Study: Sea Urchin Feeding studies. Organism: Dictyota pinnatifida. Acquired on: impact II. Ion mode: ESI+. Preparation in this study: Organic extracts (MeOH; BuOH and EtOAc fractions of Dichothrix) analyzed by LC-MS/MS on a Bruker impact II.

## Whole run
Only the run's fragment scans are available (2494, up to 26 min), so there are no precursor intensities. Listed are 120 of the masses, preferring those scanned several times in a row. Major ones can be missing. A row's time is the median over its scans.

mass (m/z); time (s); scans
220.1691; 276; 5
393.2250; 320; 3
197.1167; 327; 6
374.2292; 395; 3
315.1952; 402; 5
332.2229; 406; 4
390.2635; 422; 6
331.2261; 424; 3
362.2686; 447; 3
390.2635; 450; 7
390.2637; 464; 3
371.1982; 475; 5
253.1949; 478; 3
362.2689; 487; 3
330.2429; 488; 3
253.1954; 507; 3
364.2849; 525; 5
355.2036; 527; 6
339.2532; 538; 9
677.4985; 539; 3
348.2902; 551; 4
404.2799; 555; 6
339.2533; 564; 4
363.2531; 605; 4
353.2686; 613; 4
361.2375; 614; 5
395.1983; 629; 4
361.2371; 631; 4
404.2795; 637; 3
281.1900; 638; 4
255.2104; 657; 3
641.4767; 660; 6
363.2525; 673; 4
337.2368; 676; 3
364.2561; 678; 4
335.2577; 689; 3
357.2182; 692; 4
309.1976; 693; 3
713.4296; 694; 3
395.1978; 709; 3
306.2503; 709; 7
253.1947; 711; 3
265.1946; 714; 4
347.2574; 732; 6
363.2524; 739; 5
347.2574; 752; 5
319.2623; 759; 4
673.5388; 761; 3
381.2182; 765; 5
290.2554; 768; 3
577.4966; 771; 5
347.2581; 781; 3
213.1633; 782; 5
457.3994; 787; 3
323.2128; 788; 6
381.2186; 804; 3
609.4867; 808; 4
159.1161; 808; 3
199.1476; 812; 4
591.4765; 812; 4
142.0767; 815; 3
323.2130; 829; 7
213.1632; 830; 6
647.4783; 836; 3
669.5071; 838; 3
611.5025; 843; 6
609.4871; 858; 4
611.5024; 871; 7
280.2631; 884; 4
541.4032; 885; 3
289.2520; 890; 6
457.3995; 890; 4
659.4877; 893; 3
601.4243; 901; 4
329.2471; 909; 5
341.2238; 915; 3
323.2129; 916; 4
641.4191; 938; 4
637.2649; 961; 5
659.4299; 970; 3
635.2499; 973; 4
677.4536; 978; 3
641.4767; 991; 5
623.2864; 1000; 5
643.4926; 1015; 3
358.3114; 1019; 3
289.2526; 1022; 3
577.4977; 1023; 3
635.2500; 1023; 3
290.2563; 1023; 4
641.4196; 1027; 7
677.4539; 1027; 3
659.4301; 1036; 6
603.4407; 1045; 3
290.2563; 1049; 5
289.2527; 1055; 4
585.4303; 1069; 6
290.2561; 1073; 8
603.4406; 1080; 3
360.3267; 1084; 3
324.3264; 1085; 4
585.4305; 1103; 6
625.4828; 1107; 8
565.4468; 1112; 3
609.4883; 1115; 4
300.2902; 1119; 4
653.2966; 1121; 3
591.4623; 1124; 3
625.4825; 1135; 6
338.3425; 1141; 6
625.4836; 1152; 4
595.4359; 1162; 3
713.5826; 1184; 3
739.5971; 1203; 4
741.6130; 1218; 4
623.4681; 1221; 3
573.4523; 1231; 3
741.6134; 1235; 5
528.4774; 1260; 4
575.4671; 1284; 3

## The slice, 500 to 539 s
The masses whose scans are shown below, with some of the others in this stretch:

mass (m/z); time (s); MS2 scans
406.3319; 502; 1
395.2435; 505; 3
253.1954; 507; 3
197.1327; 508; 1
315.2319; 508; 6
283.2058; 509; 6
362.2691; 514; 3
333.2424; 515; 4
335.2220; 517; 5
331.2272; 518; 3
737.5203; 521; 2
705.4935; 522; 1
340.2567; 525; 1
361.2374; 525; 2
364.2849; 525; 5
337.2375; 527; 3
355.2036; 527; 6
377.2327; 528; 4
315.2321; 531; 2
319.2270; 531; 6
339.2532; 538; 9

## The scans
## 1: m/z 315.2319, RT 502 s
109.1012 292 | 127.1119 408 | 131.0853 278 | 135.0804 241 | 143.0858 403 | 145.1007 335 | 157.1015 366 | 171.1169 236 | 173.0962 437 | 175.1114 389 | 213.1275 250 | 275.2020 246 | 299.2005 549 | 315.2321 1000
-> Ion formula C21H31O2+; adduct and structure open.

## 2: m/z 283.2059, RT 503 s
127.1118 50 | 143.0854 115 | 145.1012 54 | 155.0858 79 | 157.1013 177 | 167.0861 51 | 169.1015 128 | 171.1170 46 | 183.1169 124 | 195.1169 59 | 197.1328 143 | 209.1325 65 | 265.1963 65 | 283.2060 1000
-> Ion formula C20H27O+; adduct and structure open.

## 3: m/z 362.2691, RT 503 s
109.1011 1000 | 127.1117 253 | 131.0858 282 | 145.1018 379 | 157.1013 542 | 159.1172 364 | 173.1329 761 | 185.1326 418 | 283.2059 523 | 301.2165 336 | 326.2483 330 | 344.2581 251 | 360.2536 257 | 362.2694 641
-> Ion formula C22H36NO3+; adduct and structure open.

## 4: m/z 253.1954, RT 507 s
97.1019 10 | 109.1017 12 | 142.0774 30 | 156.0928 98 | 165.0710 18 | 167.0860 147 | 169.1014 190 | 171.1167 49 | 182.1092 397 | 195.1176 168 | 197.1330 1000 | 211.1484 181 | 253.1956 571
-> Ion formula C19H25+; adduct and structure open.

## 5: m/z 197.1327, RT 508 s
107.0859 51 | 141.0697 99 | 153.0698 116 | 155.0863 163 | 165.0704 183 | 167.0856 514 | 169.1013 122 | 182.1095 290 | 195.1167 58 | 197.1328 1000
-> Ion formula C15H17+; adduct and structure open.

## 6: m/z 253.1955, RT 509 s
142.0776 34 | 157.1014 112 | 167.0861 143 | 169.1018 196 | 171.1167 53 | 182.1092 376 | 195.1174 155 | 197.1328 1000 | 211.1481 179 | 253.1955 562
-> Ion formula C19H25+; adduct and structure open.

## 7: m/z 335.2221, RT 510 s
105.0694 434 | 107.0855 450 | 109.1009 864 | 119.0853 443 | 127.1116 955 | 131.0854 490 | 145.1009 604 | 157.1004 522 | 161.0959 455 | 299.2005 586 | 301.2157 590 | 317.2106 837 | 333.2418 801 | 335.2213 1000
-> Ion formula C20H31O4+; adduct and structure open.

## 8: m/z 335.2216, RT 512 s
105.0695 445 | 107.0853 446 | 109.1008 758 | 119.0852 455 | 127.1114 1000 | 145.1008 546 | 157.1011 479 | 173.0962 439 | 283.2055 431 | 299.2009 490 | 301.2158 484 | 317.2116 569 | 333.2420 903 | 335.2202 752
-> Ion formula C20H31O4+; adduct and structure open.

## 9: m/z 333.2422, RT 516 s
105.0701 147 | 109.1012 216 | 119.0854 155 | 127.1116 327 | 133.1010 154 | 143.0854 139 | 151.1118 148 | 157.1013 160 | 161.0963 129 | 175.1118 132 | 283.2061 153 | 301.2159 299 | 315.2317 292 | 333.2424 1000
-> Ion formula C21H33O3+; adduct and structure open.

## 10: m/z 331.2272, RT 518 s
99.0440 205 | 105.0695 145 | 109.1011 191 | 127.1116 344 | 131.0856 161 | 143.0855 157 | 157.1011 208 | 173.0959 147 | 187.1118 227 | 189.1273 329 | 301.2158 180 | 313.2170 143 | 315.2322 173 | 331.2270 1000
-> Ion formula C21H31O3+; adduct and structure open.

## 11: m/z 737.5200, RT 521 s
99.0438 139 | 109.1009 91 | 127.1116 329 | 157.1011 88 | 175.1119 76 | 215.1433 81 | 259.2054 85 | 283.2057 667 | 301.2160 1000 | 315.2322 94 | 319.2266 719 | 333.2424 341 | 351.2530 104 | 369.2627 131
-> Best ion formula, uncertain: C42H73O10+.

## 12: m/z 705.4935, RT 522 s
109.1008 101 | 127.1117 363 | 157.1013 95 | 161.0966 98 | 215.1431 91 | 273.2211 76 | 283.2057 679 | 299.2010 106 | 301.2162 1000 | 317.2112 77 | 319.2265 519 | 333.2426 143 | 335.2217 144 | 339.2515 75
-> Low-mass fragments fit 109.1008 C8H13+. Tentative formulas, best first: C41H69O9+ 0.73. If right, neutral C41H68O9, [M+H]+.

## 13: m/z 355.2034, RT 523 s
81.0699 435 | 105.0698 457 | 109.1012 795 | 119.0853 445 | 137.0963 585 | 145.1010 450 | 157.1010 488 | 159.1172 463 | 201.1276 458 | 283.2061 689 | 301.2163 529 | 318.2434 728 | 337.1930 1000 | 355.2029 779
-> Losses from the precursor: H2O to 337.1930. Low-mass fragments fit 137.0963 C9H13O+, 119.0853 C9H11+, 109.1012 C8H13+, 105.0698 C8H9+, 81.0699 C6H9+.

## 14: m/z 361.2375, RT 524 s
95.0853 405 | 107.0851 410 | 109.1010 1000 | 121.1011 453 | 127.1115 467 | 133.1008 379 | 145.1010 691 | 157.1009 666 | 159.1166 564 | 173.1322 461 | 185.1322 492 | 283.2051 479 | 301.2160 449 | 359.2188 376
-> Ion formula C22H33O4+; adduct and structure open.

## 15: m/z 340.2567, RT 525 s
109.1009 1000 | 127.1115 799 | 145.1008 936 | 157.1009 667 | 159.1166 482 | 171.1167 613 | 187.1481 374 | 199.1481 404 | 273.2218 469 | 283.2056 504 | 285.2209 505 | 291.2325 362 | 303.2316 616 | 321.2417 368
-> Low-mass fragments fit 109.1009 C8H13+.

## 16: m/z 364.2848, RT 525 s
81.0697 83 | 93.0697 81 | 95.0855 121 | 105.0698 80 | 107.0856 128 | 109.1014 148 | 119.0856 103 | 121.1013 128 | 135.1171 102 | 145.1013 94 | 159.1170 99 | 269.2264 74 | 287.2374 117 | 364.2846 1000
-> Ion formula C22H38NO3+; adduct and structure open.

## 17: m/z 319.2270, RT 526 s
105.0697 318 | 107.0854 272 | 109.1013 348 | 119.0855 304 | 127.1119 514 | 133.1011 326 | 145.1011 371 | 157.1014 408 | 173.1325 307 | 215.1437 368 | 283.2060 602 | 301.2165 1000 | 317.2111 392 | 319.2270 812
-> Ion formula C20H31O3+; adduct and structure open.

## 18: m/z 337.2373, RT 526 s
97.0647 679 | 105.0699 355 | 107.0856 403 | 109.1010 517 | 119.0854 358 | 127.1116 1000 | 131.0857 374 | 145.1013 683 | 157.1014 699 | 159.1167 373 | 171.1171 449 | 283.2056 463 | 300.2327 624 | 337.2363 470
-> Ion formula C20H33O4+; adduct and structure open.

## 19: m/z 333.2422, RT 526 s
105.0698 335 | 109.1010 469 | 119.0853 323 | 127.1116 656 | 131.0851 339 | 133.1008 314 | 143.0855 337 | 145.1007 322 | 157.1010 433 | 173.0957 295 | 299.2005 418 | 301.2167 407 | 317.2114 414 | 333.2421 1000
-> Ion formula C21H33O3+; adduct and structure open.

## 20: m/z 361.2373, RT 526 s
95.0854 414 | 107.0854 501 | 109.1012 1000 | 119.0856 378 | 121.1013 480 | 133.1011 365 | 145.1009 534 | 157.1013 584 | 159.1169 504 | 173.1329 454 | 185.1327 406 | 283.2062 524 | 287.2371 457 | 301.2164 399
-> Ion formula C22H33O4+; adduct and structure open.

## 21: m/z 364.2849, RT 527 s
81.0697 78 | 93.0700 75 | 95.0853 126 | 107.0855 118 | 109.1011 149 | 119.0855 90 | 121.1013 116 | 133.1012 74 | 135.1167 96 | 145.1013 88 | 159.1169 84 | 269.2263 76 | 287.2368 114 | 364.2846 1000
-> C22H38NO3+; most likely C22H34O3 as [M+NH4]+. No structure assigned.

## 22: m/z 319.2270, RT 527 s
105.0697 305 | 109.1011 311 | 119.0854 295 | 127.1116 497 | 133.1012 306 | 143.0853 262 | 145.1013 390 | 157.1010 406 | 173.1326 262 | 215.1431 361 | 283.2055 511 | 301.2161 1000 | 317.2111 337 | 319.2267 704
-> Ion formula C20H31O3+; adduct and structure open.

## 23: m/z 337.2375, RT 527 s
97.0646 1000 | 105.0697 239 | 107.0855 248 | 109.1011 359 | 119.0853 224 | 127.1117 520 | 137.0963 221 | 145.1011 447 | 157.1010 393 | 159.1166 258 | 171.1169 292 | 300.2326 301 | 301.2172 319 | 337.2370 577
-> Ion formula C20H33O4+; adduct and structure open.

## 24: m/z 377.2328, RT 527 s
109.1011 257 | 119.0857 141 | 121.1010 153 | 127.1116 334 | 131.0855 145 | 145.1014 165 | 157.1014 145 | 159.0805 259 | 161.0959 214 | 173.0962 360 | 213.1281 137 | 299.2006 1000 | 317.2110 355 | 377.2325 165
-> Ion formula C22H33O5+; adduct and structure open.

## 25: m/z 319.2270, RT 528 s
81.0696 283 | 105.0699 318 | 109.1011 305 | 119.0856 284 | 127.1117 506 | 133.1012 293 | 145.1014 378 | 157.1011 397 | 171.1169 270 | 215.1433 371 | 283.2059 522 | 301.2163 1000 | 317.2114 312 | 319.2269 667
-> Ion formula C20H31O3+; adduct and structure open.

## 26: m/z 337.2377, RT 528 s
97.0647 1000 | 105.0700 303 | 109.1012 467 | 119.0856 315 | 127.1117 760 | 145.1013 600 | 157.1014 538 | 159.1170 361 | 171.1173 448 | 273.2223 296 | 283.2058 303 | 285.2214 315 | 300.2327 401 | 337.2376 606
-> Ion formula C20H33O4+; adduct and structure open.

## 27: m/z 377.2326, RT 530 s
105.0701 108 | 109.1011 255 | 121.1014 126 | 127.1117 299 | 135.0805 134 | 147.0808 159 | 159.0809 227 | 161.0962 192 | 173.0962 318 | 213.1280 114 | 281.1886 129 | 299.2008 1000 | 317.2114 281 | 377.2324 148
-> Ion formula C22H33O5+; adduct and structure open.

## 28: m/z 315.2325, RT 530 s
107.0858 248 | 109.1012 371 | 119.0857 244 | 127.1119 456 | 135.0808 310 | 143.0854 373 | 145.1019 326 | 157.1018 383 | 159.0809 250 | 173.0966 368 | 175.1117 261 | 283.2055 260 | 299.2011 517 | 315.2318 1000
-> Ion formula C21H31O2+; adduct and structure open.

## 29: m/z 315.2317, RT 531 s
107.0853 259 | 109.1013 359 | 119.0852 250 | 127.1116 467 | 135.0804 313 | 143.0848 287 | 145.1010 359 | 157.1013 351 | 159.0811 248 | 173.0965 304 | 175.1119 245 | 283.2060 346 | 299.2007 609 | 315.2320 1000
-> Ion formula C21H31O2+; adduct and structure open.

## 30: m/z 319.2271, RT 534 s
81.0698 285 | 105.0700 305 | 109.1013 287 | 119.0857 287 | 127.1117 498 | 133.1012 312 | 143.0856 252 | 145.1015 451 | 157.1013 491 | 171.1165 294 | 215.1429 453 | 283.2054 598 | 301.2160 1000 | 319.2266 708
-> Ion formula C20H31O3+; adduct and structure open.

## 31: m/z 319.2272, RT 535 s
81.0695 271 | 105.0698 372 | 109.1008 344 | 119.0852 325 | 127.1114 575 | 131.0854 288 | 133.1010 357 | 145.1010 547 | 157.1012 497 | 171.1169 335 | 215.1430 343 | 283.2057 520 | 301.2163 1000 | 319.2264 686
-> Ion formula C20H31O3+; adduct and structure open.

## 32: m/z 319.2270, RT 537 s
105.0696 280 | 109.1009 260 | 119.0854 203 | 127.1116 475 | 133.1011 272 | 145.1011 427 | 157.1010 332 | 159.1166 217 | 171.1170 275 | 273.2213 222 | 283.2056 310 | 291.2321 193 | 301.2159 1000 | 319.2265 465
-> Ion formula C20H31O3+; adduct and structure open.

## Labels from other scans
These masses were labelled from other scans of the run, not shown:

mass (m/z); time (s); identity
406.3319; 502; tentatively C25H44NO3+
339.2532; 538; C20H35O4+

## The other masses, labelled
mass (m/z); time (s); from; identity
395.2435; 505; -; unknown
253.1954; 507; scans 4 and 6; C19H25+
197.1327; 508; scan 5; C15H17+
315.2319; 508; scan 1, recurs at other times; C21H31O2+ (perhaps background, or a peak's tail)
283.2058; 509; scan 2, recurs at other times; C20H27O+ (perhaps background, or a peak's tail)
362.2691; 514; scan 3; C22H36NO3+
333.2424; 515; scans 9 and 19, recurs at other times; C21H33O3+ (perhaps background, or a peak's tail)
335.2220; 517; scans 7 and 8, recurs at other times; C20H31O4+ (perhaps background, or a peak's tail)
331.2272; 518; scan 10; C21H31O3+
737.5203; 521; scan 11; tentatively C42H73O10+
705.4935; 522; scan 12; unknown
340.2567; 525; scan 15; unknown
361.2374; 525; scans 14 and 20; C22H33O4+
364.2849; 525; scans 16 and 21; probably C22H34O3 [M+NH4]+
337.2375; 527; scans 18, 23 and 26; C20H33O4+
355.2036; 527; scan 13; unknown
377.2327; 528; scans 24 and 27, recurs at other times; C22H33O5+ (perhaps background, or a peak's tail)
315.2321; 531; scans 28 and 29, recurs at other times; C21H31O2+ (perhaps background, or a peak's tail)
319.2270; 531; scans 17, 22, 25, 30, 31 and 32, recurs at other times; C20H31O3+ (perhaps background, or a peak's tail)